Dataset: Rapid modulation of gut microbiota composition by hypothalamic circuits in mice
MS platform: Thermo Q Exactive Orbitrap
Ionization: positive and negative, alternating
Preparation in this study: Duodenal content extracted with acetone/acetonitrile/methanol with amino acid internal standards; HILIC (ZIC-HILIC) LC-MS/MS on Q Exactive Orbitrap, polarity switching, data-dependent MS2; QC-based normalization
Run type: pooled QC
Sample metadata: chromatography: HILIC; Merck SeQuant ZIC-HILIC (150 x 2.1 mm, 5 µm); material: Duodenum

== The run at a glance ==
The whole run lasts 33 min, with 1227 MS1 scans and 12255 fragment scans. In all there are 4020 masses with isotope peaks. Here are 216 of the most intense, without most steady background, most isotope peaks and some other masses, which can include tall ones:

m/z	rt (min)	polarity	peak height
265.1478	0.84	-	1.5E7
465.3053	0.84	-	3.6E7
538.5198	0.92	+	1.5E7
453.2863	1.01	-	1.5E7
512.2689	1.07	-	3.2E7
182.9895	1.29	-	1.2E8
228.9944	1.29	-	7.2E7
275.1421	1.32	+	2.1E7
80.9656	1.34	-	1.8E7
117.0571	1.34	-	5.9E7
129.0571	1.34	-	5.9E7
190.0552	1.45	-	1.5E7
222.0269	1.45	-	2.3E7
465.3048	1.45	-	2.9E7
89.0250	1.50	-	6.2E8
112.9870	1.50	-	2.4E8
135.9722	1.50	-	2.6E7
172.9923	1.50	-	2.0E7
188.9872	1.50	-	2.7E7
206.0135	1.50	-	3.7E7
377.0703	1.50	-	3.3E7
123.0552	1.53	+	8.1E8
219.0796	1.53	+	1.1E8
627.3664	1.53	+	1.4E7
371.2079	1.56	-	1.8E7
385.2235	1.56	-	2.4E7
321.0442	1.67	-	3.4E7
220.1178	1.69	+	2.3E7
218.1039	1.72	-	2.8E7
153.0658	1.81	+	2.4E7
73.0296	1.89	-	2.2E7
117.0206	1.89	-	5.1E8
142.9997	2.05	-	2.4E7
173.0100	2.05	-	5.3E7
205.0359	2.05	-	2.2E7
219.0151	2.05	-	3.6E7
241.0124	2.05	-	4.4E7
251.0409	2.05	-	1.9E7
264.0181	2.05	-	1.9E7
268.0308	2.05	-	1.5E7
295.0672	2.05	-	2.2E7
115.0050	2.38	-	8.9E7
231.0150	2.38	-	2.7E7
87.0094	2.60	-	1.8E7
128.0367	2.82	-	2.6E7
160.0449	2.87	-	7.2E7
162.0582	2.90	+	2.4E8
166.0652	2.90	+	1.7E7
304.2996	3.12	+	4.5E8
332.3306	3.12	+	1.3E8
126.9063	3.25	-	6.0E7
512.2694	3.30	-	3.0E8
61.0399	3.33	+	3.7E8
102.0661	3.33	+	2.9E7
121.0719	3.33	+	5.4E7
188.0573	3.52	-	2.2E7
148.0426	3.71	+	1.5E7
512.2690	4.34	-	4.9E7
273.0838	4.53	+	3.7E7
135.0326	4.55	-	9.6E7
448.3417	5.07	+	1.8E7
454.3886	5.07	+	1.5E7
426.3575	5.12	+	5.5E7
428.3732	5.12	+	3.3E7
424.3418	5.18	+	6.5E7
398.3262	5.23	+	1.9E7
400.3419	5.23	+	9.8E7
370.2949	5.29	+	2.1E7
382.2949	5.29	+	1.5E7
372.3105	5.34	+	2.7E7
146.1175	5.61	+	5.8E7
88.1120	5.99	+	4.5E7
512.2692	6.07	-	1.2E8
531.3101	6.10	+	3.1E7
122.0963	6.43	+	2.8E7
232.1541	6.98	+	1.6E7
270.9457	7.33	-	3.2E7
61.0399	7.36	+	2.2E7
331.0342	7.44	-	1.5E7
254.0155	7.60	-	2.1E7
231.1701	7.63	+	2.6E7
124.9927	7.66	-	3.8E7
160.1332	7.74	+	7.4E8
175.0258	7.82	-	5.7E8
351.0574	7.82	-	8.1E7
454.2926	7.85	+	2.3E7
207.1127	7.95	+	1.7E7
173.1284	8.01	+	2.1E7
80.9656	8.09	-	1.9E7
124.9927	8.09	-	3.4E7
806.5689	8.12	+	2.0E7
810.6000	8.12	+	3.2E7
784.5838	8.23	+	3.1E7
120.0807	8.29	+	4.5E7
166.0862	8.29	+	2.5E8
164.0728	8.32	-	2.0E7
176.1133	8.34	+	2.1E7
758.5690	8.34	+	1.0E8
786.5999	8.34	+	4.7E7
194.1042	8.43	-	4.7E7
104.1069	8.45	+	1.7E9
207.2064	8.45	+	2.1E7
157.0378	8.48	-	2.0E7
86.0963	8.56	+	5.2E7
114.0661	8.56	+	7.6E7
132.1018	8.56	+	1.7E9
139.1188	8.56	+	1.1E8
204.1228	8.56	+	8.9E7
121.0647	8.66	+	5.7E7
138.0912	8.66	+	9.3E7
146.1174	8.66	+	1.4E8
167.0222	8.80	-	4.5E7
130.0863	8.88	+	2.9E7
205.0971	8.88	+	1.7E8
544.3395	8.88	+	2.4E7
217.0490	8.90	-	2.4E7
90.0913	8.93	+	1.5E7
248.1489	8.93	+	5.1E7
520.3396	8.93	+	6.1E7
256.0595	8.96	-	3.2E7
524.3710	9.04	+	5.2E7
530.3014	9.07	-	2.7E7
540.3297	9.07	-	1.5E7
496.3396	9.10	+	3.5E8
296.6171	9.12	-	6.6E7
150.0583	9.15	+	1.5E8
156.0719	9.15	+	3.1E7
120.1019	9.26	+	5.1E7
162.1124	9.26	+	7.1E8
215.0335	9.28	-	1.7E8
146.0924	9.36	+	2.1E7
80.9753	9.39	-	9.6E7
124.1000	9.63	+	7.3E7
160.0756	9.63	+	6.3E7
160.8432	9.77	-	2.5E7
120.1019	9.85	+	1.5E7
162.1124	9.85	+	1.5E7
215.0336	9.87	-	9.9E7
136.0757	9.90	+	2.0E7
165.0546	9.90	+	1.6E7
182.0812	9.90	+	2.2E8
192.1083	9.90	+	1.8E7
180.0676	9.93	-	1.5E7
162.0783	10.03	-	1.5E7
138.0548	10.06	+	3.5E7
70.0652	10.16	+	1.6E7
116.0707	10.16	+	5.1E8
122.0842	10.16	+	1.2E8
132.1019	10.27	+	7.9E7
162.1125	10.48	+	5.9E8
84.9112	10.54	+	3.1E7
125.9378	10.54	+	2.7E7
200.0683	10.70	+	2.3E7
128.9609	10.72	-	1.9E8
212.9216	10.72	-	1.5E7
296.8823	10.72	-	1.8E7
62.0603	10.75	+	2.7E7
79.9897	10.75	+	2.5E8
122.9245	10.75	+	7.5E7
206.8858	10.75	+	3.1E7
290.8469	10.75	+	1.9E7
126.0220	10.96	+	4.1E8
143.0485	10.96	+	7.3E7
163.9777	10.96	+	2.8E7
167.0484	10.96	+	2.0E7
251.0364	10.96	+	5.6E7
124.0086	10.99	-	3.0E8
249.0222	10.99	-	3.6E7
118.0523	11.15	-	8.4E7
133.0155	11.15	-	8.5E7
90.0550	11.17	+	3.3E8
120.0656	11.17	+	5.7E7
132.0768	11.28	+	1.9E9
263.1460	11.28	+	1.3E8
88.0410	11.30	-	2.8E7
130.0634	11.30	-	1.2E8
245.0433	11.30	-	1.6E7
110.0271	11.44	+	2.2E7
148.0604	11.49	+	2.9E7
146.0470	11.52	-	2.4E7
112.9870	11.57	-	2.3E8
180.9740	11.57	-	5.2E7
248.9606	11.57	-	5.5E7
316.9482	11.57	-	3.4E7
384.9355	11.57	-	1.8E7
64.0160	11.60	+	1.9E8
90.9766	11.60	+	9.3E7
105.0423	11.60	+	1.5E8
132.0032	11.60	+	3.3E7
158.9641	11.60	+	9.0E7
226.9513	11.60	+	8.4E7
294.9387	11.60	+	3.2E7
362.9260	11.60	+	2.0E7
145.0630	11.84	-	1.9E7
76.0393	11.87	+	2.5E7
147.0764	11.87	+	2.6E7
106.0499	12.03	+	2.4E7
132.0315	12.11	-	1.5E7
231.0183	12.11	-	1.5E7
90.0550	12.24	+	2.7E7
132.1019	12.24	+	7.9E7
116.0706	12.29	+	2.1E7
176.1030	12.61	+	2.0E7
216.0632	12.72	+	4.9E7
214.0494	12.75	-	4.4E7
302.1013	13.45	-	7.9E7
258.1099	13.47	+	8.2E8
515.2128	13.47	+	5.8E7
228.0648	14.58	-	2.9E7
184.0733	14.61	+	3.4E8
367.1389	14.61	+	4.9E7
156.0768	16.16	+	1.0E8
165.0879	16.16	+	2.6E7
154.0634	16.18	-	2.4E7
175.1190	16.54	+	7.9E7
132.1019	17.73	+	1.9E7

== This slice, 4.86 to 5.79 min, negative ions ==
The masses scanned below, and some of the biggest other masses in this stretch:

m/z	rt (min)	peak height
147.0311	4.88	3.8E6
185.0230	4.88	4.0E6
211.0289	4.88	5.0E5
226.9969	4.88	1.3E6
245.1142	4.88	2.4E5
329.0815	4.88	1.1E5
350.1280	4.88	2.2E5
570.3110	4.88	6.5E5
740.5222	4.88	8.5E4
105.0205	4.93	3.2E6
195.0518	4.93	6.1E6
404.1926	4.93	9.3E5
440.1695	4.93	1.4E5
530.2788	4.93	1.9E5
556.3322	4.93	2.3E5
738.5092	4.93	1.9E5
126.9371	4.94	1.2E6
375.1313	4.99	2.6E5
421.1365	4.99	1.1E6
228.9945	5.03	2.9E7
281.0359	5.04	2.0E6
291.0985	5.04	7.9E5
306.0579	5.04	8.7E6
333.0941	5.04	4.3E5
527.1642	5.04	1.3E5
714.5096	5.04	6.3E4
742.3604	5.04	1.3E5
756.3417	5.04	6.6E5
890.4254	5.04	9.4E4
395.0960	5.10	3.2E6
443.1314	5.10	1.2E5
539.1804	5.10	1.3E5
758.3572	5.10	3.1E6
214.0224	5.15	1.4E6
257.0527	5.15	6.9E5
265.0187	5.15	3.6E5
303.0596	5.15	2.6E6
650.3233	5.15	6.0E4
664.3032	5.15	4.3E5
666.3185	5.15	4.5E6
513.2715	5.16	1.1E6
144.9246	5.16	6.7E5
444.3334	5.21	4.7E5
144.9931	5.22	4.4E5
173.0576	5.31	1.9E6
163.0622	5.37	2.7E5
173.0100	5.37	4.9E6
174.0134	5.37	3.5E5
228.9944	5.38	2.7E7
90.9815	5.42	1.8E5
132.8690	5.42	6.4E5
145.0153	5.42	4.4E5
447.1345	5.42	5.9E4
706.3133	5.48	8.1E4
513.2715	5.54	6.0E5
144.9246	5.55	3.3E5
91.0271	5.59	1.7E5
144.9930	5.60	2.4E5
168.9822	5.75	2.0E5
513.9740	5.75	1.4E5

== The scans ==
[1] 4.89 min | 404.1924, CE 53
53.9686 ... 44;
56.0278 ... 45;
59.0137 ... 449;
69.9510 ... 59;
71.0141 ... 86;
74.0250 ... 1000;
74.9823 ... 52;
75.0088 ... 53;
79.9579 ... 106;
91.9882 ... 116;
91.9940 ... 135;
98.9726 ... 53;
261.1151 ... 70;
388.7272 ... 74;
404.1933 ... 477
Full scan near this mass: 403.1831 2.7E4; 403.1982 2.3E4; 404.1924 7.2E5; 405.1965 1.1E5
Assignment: Small ions: 75.0088 C2H3O3-, 74.0250 C2H4NO2-, 71.0141 C3H3O2-, 59.0137 C2H3O2-. No formula scored well. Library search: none.

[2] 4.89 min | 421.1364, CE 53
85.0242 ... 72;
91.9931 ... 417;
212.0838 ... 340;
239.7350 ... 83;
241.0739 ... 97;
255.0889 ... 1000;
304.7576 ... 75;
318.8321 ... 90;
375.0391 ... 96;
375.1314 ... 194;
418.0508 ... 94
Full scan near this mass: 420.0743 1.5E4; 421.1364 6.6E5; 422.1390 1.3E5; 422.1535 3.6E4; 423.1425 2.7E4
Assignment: Best ion formula, uncertain: C18H21N4O8-. This scan alone may not settle the call.
Peak formulas, by exact mass: 212.0838: C12H10N3O-; 241.0739: C12H9N4O2- loss of C6H12O6; 255.0889: C13H11N4O2- loss of C5H10O6; 375.1314: C17H19N4O6- loss of CH2O2

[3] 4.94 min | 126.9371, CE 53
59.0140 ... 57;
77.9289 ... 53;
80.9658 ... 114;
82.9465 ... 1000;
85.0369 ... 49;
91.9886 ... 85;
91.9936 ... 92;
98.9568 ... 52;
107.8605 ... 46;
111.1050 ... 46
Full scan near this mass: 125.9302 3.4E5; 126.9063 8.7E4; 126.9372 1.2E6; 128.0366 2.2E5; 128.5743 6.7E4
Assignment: Losses from the precursor: CO2 to 82.9465. No formula scored well. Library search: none.

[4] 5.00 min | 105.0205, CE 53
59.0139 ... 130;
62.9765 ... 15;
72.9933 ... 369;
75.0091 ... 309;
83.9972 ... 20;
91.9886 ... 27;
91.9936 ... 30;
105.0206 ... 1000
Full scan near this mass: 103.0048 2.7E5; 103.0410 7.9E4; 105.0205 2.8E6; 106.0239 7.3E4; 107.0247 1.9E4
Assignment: Losses from the precursor: CH2O to 75.0091, CH4O to 72.9933. Small ions: 75.0091 C2H3O3-, 72.9933 C2HO3-, 59.0139 C2H3O2-. No formula scored well. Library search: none.

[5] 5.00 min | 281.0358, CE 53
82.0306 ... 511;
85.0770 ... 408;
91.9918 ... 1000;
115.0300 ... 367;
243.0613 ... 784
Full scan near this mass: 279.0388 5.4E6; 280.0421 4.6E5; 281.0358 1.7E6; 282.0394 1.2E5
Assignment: Best ion formula, uncertain: C9H12ClN2O6-. The selected precursor is its M+2 isotope peak.

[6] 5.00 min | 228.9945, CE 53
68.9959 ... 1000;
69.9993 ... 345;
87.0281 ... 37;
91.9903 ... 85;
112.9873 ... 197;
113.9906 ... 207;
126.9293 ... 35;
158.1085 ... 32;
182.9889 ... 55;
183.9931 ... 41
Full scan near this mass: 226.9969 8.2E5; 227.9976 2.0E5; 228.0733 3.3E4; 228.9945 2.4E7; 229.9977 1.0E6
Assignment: The ion is C4H3F6O4-. This scan alone may not settle the call.
Peak formulas, by exact mass: 68.9959: CF3- loss of C3H3F3O4; 182.9889: C3HF6O2- loss of CH2O2

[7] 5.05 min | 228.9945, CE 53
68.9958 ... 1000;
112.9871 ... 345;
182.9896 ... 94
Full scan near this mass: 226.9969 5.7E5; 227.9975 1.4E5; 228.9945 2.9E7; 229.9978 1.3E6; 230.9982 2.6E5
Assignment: The ion is C4H3F6O4-.
Peak formulas, by exact mass: 68.9958: CF3- loss of C3H3F3O4; 182.9896: C3HF6O2- loss of CH2O2

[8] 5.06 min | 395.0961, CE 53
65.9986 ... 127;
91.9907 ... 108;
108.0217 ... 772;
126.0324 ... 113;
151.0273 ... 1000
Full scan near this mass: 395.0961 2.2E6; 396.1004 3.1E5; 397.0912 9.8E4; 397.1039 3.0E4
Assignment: Candidate ion formulas, none certain: C21H17FN2O3P-, score 0.21. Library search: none.

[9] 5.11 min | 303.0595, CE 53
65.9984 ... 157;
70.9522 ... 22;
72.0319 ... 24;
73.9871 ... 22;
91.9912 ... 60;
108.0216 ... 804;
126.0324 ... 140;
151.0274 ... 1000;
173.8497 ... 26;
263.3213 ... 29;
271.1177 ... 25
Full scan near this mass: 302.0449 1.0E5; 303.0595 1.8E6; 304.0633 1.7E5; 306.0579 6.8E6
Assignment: The ion at 151.0274 would be the monomer if this is a proton-bound dimer. Candidate ion formulas, none certain: C7H16N2O9P-, score 0.73. If C7H16N2O9P-: peaks explained: 151.0274 C3H8N2O3P-, 126.0324 C2H9NO3P-, 65.9984 C3NO-. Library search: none.

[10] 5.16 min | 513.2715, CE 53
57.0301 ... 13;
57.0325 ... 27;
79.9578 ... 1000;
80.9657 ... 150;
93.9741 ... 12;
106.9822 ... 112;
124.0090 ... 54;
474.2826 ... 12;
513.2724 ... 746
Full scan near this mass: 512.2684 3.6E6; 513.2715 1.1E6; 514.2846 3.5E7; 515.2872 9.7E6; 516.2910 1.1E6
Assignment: Likely formula C26H43NO7S ([M-H]-, ion C26H42NO7S-). Likely class: Steroids and steroid derivatives. The selected precursor is its M+1 isotope peak.

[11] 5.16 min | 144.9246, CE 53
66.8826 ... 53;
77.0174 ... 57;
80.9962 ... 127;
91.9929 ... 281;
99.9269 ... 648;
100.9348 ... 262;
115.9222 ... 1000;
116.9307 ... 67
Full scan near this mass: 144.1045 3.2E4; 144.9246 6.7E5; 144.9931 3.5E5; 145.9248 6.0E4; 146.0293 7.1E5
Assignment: Likely inorganic or metal-containing ion.

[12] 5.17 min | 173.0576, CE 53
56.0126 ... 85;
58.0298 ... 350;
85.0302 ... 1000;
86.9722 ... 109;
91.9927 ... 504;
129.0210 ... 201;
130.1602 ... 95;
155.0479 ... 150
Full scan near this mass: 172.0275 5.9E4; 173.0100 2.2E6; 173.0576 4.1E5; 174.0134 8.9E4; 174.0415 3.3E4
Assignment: Small ions: 58.0298 C2H4NO-. No formula scored well. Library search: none. The spectrum may be mixed.

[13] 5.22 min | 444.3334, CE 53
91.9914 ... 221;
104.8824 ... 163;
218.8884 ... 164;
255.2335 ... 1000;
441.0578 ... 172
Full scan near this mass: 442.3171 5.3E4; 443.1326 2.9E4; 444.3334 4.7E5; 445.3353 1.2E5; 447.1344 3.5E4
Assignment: The ion is C24H46NO6-.
Peak formulas, by exact mass: 255.2335: C16H31O2- loss of C8H15NO4

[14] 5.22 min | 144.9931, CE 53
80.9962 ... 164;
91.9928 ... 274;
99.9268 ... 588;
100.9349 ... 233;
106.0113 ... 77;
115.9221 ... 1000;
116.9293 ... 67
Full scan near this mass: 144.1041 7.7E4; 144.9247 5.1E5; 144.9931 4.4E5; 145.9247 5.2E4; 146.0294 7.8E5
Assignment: Likely inorganic or metal-containing ion. The spectrum may be mixed.

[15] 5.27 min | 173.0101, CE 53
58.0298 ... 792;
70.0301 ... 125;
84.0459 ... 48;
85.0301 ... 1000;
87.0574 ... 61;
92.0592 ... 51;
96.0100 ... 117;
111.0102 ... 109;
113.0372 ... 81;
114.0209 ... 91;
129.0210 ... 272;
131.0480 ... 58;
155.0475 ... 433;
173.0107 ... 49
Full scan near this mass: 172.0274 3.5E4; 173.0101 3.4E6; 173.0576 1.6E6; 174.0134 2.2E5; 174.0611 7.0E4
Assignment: Likely formula C6H6O6 ([M-H]-, ion C6H5O6-).

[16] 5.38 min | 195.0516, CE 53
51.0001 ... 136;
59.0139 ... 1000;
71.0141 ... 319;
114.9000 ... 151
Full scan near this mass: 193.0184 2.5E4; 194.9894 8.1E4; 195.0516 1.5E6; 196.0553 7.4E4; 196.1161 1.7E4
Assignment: Best ion formula, uncertain: C6H11O7-. This scan alone may not settle the call.
Peak formulas, by exact mass: 59.0139: C2H3O2- loss of C4H8O5; 71.0141: C3H3O2- loss of C3H8O5

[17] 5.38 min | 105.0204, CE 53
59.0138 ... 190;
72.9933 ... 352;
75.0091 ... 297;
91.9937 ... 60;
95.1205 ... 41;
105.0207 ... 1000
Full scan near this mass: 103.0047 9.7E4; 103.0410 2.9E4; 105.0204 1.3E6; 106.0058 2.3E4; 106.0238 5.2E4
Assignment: Losses from the precursor: CH2O to 75.0091, CH4O to 72.9933. Small ions: 75.0091 C2H3O3-, 72.9933 C2HO3-, 59.0138 C2H3O2-. No formula scored well. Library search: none.

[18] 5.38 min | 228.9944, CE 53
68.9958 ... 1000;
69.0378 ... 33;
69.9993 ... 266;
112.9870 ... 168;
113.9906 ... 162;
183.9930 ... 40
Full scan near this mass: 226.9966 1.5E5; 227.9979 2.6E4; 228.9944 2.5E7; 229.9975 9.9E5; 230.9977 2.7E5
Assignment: The ion is C4H3F6O4-. This scan alone may not settle the call.
Peak formulas, by exact mass: 68.9958: CF3- loss of C3H3F3O4

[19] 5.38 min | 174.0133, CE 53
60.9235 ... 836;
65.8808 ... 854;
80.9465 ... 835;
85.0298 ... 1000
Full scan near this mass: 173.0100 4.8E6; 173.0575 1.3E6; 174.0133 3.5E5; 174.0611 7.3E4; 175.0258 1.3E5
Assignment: Likely inorganic or metal-containing ion.

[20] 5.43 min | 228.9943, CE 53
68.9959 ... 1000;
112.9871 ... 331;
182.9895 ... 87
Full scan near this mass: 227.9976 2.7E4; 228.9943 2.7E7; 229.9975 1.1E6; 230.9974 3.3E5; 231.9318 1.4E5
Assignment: The ion is C4H3F6O4-.
Peak formulas, by exact mass: 68.9959: CF3- loss of C3H3F3O4; 182.9895: C3HF6O2- loss of CH2O2

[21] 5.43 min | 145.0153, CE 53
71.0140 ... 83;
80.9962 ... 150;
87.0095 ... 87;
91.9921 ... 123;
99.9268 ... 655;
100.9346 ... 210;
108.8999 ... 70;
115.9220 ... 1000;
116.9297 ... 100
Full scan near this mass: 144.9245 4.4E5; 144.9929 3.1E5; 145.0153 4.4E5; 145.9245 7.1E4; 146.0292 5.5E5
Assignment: Likely inorganic or metal-containing ion. The spectrum may be mixed.

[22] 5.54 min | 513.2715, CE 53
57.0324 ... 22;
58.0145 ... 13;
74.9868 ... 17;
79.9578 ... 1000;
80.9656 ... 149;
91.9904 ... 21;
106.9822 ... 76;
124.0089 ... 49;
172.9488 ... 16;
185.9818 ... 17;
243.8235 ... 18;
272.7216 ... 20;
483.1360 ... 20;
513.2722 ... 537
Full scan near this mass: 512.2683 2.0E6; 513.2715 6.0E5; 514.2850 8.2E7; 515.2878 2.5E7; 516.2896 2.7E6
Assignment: Likely formula C26H43NO7S ([M-H]-, ion C26H42NO7S-). The selected precursor is its M+1 isotope peak.

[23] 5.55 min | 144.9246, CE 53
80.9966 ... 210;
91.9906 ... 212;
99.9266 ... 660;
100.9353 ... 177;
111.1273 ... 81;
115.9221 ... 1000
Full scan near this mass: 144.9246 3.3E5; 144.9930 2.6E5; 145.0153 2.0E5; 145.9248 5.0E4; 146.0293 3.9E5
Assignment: Likely inorganic or metal-containing ion. The spectrum may be mixed.

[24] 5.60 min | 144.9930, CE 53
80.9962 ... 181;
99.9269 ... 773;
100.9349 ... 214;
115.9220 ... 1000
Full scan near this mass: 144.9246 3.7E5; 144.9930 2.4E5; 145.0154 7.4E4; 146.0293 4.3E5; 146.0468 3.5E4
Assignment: Likely inorganic or metal-containing ion. The spectrum may be mixed.

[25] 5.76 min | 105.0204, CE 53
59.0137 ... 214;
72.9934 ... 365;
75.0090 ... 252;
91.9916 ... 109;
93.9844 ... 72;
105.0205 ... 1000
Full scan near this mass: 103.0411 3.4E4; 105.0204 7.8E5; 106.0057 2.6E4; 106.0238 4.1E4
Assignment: Losses from the precursor: CH2O to 75.0090, CH4O to 72.9934. Small ions: 75.0090 C2H3O3-, 72.9934 C2HO3-, 59.0137 C2H3O2-. No formula scored well. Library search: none.

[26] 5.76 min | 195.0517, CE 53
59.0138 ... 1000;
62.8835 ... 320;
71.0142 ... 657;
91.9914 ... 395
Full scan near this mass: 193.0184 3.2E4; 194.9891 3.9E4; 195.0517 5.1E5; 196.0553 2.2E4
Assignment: Best ion formula, uncertain: C6H11O7-. This scan alone may not settle the call.
Peak formulas, by exact mass: 59.0138: C2H3O2- loss of C4H8O5; 71.0142: C3H3O2- loss of C3H8O5

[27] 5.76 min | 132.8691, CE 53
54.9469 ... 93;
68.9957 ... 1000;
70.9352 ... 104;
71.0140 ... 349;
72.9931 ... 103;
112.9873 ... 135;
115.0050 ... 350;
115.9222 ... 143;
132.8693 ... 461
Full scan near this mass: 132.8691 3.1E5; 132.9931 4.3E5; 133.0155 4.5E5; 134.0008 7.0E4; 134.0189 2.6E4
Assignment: No formula scored well. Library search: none. The spectrum may be mixed.

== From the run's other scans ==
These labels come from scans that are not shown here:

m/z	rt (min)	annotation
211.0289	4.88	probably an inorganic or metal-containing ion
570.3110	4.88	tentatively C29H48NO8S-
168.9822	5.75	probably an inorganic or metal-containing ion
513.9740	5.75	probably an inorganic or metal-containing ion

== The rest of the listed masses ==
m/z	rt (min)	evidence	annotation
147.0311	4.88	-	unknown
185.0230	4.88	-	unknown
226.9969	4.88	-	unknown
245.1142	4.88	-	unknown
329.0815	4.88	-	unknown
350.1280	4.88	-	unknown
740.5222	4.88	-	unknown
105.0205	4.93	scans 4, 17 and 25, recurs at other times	unknown (perhaps background, or a peak's tail)
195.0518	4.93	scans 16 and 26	tentatively C6H11O7-
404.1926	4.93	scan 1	unknown
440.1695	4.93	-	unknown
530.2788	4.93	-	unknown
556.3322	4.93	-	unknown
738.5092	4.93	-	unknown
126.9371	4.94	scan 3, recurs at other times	unknown (perhaps background, or a peak's tail)
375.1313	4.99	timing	probably an in-source fragment of the molecule that gives 421.1365 (tentatively C18H21N4O8-)
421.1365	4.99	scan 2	tentatively C18H21N4O8-
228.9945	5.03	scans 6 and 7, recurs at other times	probably C4H3F6O4- (perhaps background, or a peak's tail)
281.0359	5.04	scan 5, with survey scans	probably an isotope peak of 279.0388
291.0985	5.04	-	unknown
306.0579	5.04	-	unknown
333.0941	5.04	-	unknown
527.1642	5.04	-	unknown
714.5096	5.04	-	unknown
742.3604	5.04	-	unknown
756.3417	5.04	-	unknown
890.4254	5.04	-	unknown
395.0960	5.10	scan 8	unknown
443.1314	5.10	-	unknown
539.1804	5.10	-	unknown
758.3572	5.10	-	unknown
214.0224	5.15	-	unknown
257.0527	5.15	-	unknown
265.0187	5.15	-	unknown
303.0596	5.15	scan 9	unknown
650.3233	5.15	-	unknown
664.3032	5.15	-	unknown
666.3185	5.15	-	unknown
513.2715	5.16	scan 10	perhaps an isotope peak of C26H42NO7S-
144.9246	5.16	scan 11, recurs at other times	probably an inorganic or metal-containing ion (perhaps background, or a peak's tail)
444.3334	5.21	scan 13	C24H46NO6-
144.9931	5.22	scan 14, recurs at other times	probably an inorganic or metal-containing ion (perhaps background, or a peak's tail)
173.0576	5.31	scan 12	unknown
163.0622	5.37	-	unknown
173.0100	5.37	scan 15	probably C6H6O6 [M-H]-
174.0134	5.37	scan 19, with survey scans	probably an isotope peak of 173.0100
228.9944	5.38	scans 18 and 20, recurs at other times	probably C4H3F6O4- (perhaps background, or a peak's tail)
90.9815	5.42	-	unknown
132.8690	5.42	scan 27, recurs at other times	unknown (perhaps background, or a peak's tail)
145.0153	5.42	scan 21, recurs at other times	probably an inorganic or metal-containing ion (perhaps background, or a peak's tail)
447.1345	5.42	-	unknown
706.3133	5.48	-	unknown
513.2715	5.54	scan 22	perhaps an isotope peak of C26H42NO7S-
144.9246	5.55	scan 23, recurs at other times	probably an inorganic or metal-containing ion (perhaps background, or a peak's tail)
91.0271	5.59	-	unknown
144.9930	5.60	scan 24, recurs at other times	probably an inorganic or metal-containing ion (perhaps background, or a peak's tail)